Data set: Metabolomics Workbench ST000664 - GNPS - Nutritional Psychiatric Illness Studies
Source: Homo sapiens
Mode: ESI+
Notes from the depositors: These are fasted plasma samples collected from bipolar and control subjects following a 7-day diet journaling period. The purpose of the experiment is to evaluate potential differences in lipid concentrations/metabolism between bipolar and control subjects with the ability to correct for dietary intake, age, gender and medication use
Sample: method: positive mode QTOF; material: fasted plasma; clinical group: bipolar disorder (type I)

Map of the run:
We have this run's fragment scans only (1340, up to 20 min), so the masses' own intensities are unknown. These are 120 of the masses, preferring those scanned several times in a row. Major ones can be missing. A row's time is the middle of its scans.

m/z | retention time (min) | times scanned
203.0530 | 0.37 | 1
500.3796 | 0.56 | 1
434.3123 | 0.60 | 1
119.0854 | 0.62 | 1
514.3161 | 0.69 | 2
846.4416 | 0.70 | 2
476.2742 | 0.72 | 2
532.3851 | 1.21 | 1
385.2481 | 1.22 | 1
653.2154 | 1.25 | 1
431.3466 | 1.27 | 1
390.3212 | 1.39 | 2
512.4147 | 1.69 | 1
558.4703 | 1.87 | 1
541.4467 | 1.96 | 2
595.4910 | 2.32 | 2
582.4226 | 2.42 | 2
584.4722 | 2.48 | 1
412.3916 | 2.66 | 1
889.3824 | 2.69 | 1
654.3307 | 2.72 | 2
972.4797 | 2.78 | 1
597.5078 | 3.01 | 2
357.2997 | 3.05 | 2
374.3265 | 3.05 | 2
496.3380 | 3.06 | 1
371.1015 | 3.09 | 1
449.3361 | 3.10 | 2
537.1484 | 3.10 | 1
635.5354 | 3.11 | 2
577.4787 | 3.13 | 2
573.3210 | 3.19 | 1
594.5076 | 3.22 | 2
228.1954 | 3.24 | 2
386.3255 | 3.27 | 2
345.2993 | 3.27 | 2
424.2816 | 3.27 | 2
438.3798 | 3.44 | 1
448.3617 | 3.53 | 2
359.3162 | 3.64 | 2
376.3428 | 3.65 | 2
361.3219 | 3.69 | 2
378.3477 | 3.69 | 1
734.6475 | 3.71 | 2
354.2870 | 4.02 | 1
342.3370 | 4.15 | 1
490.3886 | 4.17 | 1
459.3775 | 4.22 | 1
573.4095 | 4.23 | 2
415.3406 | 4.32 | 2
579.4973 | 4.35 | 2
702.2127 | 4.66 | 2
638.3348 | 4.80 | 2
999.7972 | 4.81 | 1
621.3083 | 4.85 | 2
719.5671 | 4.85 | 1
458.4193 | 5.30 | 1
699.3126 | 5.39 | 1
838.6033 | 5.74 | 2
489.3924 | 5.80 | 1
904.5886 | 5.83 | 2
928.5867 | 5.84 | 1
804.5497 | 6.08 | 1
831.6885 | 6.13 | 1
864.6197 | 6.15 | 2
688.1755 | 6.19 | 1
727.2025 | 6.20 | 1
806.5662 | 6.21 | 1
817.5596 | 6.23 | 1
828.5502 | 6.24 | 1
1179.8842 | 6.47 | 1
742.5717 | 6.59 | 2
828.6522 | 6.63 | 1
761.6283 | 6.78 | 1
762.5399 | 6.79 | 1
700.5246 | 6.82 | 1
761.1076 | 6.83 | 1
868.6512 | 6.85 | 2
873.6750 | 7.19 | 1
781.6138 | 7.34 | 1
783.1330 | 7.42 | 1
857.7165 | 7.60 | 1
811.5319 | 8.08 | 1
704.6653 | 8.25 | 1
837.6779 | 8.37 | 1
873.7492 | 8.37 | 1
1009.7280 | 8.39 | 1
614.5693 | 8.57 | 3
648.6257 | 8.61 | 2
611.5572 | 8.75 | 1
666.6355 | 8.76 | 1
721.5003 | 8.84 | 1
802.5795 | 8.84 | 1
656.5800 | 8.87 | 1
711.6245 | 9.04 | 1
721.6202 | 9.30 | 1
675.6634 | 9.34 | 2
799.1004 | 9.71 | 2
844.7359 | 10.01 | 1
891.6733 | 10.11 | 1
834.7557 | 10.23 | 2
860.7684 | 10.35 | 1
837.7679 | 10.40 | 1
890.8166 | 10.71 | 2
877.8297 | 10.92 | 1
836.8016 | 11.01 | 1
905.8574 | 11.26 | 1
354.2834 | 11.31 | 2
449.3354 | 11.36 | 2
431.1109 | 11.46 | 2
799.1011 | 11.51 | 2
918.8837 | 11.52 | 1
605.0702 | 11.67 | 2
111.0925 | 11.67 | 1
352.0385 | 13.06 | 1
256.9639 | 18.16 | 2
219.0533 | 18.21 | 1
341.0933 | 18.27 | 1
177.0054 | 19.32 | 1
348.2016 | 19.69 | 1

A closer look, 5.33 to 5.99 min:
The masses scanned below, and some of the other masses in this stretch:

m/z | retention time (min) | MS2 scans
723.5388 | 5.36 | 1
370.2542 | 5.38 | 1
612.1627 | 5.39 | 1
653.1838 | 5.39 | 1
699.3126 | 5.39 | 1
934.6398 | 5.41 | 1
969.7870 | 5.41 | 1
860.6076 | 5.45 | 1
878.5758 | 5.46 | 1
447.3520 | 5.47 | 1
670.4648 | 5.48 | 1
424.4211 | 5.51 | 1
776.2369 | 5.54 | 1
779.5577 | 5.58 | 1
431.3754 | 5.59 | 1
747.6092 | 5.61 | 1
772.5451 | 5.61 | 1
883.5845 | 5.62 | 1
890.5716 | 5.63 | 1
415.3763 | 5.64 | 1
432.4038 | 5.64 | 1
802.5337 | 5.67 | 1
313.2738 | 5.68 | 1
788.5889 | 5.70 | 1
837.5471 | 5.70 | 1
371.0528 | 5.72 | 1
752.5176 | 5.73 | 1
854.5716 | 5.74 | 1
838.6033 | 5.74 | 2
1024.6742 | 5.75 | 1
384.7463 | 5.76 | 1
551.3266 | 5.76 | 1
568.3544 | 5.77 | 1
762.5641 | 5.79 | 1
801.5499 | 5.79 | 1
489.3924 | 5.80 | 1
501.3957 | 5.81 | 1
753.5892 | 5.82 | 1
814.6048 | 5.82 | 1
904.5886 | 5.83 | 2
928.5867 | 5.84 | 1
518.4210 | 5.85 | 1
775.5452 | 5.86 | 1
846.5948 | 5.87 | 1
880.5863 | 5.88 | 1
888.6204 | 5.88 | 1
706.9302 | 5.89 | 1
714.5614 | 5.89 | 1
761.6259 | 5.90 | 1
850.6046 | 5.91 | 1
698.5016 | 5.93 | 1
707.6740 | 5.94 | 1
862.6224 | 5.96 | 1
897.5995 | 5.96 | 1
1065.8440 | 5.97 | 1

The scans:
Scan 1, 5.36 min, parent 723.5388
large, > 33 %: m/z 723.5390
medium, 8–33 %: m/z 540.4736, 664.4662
A weak lead: SM 34:2;O2, C39H77N2O6P, [M+Na]+.
Peaks:
664.4662 C36H68NNaO6P+ (C3H9N lost)
723.5390 C39H77N2NaO6P+ (precursor)

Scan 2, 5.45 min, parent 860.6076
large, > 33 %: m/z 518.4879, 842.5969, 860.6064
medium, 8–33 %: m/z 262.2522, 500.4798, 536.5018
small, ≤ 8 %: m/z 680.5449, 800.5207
The ion is C46H86NO13+.
Peaks:
262.2522 C18H32N+
536.5018 C34H66NO3+
680.5449 C40H74NO7+ (C6H12O6 lost)
842.5969 C46H84NO12+ (H2O lost)
860.6064 C46H86NO13+ (precursor)

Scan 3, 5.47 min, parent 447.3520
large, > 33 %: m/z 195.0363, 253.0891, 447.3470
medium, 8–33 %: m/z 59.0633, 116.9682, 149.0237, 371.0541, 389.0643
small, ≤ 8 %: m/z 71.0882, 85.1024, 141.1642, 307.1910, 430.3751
Small ions: 141.1642 C10H21+, 85.1024 C6H13+.

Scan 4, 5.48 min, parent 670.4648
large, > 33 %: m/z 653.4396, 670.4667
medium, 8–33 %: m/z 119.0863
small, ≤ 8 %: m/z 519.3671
Likely formula C40H60O7 ([M+NH4]+, ion C40H64NO7+).
Peaks:
119.0863 C9H11+
519.3671 C31H51O6+ (C9H13NO lost)
653.4396 C40H61O7+ (NH3 lost)
670.4667 C40H64NO7+ (precursor)

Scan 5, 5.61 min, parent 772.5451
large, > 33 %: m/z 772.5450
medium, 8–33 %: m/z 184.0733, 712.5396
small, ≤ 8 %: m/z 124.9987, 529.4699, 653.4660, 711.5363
A weak lead: PC 34:3;O, C42H78NO9P, [M+H]+. Another ion of the same compound would help confirm this.
Peaks:
124.9987 C2H6O4P+
184.0733 C5H15NO4P+
772.5450 C42H79NO9P+ (precursor)

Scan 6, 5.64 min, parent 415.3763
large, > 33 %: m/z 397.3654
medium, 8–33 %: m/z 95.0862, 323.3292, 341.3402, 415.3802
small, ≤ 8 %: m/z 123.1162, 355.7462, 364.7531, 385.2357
The ion is C25H51O4+.
Peaks:
95.0862 C7H11+
123.1162 C9H15+
323.3292 C22H43O+ (C3H8O3 lost)
341.3402 C22H45O2+ (C3H6O2 lost)
397.3654 C25H49O3+ (H2O lost)
415.3802 C25H51O4+ (precursor)

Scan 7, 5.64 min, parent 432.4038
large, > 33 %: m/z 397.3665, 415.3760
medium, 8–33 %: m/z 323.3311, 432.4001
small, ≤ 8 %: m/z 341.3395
A weak lead: MG 22:0, C25H50O4, [M+NH4]+.
Peaks:
323.3311 C22H43O+
341.3395 C22H45O2+ (C3H9NO2 lost)
397.3665 C25H49O3+ (H2O + NH3 lost)
415.3760 C25H51O4+ (NH3 lost)

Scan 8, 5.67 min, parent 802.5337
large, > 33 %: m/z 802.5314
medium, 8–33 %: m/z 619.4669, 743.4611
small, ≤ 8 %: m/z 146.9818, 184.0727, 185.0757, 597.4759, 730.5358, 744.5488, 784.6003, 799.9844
Probably PC 36:5, C44H78NO8P, as [M+Na]+.
Peaks:
146.9818 C2H5NaO4P+
743.4611 C41H69NaO8P+ (C3H9N lost)
802.5314 C44H78NNaO8P+ (precursor)

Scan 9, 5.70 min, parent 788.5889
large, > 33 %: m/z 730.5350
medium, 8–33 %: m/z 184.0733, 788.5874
Ion formula probably C42H83N3O8P+.
Structure candidates for C42H82N3O8P [M+H]+, most likely first:
CCCCCCCCCCCCCCCC(=O)OCC(COP(=O)([O-])OCC[N+](C)(C)C)OC(=O)CCCCCCCCCCCCC1(CCCC)N=N1, p=0.14
CCCCCCCCCCCCCCCCCC(=O)OCC(COP(=O)([O-])OCC[N+](C)(C)C)OC(=O)CCCCCCCCCCC1(CCCC)N=N1, p=0.05
CCCCCCCCCCCCCCCCCC(=O)OCC(COP(=O)([O-])OCC[N+](C)(C)C)OC(=O)CCCCC1(CCCCCCCCCC)N=N1, p=0.03
not listed, p=0.78
Peaks:
730.5350 C40H77NO8P+ (C2H6N2 lost)
788.5874 C42H83N3O8P+ (precursor)

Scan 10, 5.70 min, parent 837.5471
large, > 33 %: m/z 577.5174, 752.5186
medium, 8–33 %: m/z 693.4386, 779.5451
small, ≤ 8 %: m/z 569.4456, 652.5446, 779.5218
Likely formula C43H81O13P ([M+H]+, ion C43H82O13P+).
Peaks:
569.4456 C33H61O7+
577.5174 C37H69O4+
779.5451 C41H80O11P+ (C2H2O2 lost)

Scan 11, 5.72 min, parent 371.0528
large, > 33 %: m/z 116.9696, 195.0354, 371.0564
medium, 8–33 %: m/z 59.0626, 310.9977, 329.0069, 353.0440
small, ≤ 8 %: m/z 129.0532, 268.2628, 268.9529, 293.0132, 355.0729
Reads as metal adduct ion.

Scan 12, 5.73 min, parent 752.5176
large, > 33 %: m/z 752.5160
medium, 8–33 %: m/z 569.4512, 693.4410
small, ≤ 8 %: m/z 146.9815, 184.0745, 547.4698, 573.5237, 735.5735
The ion is C40H76NNaO8P+.

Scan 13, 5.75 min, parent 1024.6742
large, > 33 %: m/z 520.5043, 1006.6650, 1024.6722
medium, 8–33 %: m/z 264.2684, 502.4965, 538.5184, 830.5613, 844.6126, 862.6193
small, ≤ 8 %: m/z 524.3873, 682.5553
Likely formula C52H97NO18 ([M+H]+, ion C52H98NO18+). Class: Sphingolipids.
Structure candidates for C52H97NO18 [M+H]+, most likely first:
CCCCCCCCCCCCCC=CC(O)C(COC1OC(CO)C(OC2OC(CO)C(OC3OC(CO)C(O)C(O)C3O)C(O)C2O)C(O)C1O)NC(=O)CCCCCCCCCCCCCCC, p=0.27
iGb3Cer d18:1/16:0, CCCCCCCCCCCCCC=CC(O)C(COC1OC(CO)C(OC2OC(CO)C(O)C(OC3OC(CO)C(O)C(O)C3O)C2O)C(O)C1O)NC(=O)CCCCCCCCCCCCCCC, p=0.07
CCCCCCCCCCCCCC=CC(O)C(COC1OC(COC2OC(COC3OC(CO)C(O)C(O)C3O)C(O)C(O)C2O)C(O)C(O)C1O)NC(=O)CCCCCCCCCCCCCCC, p=0.04
not listed, p=0.62
Peaks:
264.2684 C18H34N+
502.4965 C34H64NO+
830.5613 C44H80NO13+ (C8H18O5 lost)
844.6126 C46H86NO12+ (C6H12O6 lost)
1006.6650 C52H96NO17+ (H2O lost)
1024.6722 C52H98NO18+ (precursor)

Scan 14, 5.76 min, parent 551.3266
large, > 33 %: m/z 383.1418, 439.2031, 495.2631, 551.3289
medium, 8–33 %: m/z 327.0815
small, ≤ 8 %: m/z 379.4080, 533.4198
[M+H]+ of C34H47O4P; best candidate, uncertain: bis(2,4-ditert-butylphenyl) phenyl phosphate, CC(C)(C)c1ccc(OP(=O)(Oc2ccccc2)Oc2ccc(C(C)(C)C)cc2C(C)(C)C)c(C(C)(C)C)c1.
Structure candidates for C34H47O4P [M+H]+, most likely first:
bis(2,4-ditert-butylphenyl) phenyl phosphate, CC(C)(C)c1ccc(OP(=O)(Oc2ccccc2)Oc2ccc(C(C)(C)C)cc2C(C)(C)C)c(C(C)(C)C)c1, p=0.55
not listed, p=0.45
Peaks:
327.0815 C18H16O4P+
383.1418 C22H24O4P+ (C12H24 lost)
439.2031 C26H32O4P+ (C8H16 lost)
495.2631 C30H40O4P+ (C4H8 lost)
551.3289 C34H48O4P+ (precursor)

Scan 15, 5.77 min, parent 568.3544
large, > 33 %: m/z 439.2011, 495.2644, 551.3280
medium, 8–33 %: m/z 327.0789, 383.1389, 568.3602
Appears at about the same time as scan 14, and the two masses fit one molecule, C34H47O4P, as [M+H]+ there and [M+NH4]+ here. That would make the ion C34H51NO4P+.
Structure candidates for C34H47O4P [M+NH4]+, most likely first:
bis(2,4-ditert-butylphenyl) phenyl phosphate, CC(C)(C)c1ccc(OP(=O)(Oc2ccccc2)Oc2ccc(C(C)(C)C)cc2C(C)(C)C)c(C(C)(C)C)c1, p=0.22
CC(C)(C)c1ccc(OP(=O)(Oc2ccc(C(C)(C)C)cc2)Oc2ccc(C(C)(C)C)cc2C(C)(C)C)cc1 (in silico), p=0.12
not listed, p=0.66
Peaks:
327.0789 C18H16O4P+
383.1389 C22H24O4P+ (C12H27N lost)
439.2011 C26H32O4P+ (C8H19N lost)
495.2644 C30H40O4P+ (C4H11N lost)
551.3280 C34H48O4P+ (NH3 lost)
568.3602 C34H51NO4P+ (precursor)

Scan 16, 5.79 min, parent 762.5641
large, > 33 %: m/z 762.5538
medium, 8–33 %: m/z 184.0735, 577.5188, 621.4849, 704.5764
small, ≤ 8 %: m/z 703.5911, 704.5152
A weak lead: PS O-35:1, C41H80NO9P, [M+H]+.
Peaks:
184.0735 C5H15NO4P+
577.5188 C37H69O4+ (C4H12NO5P lost)
621.4849 C34H70O7P+ (C7H11NO2 lost)

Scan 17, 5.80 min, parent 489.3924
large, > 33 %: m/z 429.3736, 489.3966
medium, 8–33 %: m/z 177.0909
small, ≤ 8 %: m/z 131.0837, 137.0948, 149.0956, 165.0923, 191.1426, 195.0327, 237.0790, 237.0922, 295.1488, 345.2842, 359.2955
The ion is C31H53O4+.
Peaks:
149.0956 C10H13O+
165.0923 C10H13O2+
177.0909 C11H13O2+
191.1426 C13H19O+
359.2955 C24H39O2+ (C7H14O2 lost)
429.3736 C29H49O2+ (C2H4O2 lost)
489.3966 C31H53O4+ (precursor)

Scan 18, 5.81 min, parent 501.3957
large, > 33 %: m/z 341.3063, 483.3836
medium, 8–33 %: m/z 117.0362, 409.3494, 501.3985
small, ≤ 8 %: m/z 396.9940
Formula candidates: C29H57O4S+, score 0.56. Top candidate: [M+H]+ of C29H56O4S. Assuming C29H57O4S+: peaks explained: 483.3836 C29H55O3S+, 409.3494 C26H49OS+, 341.3063 C21H41O3+, 117.0362 C5H9OS+.

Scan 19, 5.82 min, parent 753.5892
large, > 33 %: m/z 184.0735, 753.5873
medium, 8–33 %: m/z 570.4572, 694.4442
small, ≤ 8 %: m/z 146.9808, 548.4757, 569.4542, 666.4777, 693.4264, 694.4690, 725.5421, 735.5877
Likely formula C43H81N2O6P ([M+H]+, ion C43H82N2O6P+).
Peaks:
184.0735 C5H15NO4P+
735.5877 C43H80N2O5P+ (H2O lost)
753.5873 C43H82N2O6P+ (precursor)

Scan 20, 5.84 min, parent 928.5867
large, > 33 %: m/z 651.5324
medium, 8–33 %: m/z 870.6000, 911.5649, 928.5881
A weak lead: PI 40:6, C49H83O13P, [M+NH4]+.
Peaks:
911.5649 C49H84O13P+ (NH3 lost)
928.5881 C49H87NO13P+ (precursor)

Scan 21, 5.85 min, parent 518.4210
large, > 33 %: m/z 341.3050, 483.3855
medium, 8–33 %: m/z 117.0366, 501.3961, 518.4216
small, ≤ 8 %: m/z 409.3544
Neutral losses: NH3 to 501.3961, H2O + NH3 to 483.3855. Formula candidates: C32H56NO4+, score 0.65. Top candidate: [M+NH4]+ of C32H52O4. Assuming C32H56NO4+: peaks explained: 501.3961 C32H53O4+, 483.3855 C32H51O3+, 341.3050 C21H41O3+.

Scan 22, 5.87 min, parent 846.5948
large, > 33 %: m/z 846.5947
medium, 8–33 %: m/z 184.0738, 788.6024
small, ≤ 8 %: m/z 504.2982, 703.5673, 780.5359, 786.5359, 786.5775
Ion formula probably C49H85NO8P+.
Peaks:
184.0738 C5H15NO4P+
780.5359 C47H75NO6P+
786.5775 C47H81NO6P+ (C2H4O2 lost)
846.5947 C49H85NO8P+ (precursor)

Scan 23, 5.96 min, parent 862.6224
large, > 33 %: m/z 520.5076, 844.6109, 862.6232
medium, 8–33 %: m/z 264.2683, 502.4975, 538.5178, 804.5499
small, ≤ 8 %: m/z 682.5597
A weak lead: Hex2Cer 34:1;O2, C46H87NO13, [M+H]+.
Peaks:
264.2683 C18H34N+
502.4975 C34H64NO+
520.5076 C34H66NO2+
538.5178 C34H68NO3+
682.5597 C40H76NO7+ (C6H12O6 lost)
804.5499 C42H78NO13+ (C4H10 lost)
844.6109 C46H86NO12+ (H2O lost)
862.6232 C46H88NO13+ (precursor)

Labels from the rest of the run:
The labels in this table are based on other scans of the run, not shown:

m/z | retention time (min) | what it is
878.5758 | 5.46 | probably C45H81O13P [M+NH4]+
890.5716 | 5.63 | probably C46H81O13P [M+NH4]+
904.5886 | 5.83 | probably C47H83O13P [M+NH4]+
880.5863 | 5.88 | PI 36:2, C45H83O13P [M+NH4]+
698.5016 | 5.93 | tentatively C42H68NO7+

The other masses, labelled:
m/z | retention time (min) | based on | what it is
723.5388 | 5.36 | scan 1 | tentatively SM 34:2;O2, C39H77N2O6P [M+Na]+
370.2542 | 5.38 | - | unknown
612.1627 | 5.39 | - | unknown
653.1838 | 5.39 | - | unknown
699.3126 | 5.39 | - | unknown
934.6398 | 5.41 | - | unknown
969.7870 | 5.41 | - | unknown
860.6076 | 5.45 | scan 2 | C46H86NO13+
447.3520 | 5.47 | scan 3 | unknown
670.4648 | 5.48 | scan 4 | probably C40H60O7 [M+NH4]+
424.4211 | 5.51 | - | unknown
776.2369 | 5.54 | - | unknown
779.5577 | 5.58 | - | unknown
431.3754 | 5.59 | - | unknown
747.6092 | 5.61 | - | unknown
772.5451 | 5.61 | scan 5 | tentatively PC 34:3;O, C42H78NO9P [M+H]+
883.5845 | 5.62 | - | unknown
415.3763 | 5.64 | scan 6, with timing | probably [M+H]+ of the molecule that gives 432.4038 (tentatively MG 22:0)
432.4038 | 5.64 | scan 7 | tentatively MG 22:0, C25H50O4 [M+NH4]+
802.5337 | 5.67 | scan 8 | likely PC 36:5, C44H78NO8P [M+Na]+
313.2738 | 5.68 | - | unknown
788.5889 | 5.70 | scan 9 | tentatively C42H83N3O8P+
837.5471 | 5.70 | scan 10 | probably C43H81O13P [M+H]+
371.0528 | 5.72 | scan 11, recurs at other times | probably a metal adduct ion (perhaps background, or a peak's tail)
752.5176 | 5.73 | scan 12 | probably C40H76NNaO8P+
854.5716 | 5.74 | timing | probably [M+NH4]+ of the molecule that gives 837.5471 (C43H81O13P)
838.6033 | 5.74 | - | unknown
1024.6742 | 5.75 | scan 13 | probably C52H97NO18 [M+H]+
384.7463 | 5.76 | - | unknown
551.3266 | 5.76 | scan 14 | tentatively bis(2,4-ditert-butylphenyl) phenyl phosphate, C34H47O4P [M+H]+, usually a lab contaminant
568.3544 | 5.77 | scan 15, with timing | probably [M+NH4]+ of the molecule that gives 551.3266 (tentatively bis(2,4-ditert-butylphenyl) phenyl phosphate), usually a lab contaminant
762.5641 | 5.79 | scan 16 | tentatively PS O-35:1, C41H80NO9P [M+H]+
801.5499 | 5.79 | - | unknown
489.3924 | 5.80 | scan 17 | C31H53O4+
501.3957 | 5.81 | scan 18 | unknown
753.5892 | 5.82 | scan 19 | probably C43H81N2O6P [M+H]+
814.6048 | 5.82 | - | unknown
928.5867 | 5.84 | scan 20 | tentatively PI 40:6, C49H83O13P [M+NH4]+
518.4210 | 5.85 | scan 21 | unknown
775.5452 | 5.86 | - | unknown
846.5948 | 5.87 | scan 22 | tentatively C49H85NO8P+
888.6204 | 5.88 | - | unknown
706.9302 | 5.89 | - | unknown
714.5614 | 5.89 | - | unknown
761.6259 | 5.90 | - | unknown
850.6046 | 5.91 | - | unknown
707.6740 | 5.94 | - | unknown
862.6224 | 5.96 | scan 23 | tentatively Hex2Cer 34:1;O2, C46H87NO13 [M+H]+
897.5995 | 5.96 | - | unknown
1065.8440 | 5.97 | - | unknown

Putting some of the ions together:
- At 5.64 min, 2 masses probably come from one molecule, tentatively MG 22:0 (C25H50O4): 432.4038 [M+NH4]+ and 415.3763 [M+H]+.
- At 5.70 min, 2 masses probably come from one molecule, C43H81O13P: 837.5471 [M+H]+ and 854.5716 [M+NH4]+.
- At 5.76 min, 2 masses probably come from one molecule, tentatively bis(2,4-ditert-butylphenyl) phenyl phosphate (C34H47O4P), usually a lab contaminant: 551.3266 [M+H]+ and 568.3544 [M+NH4]+.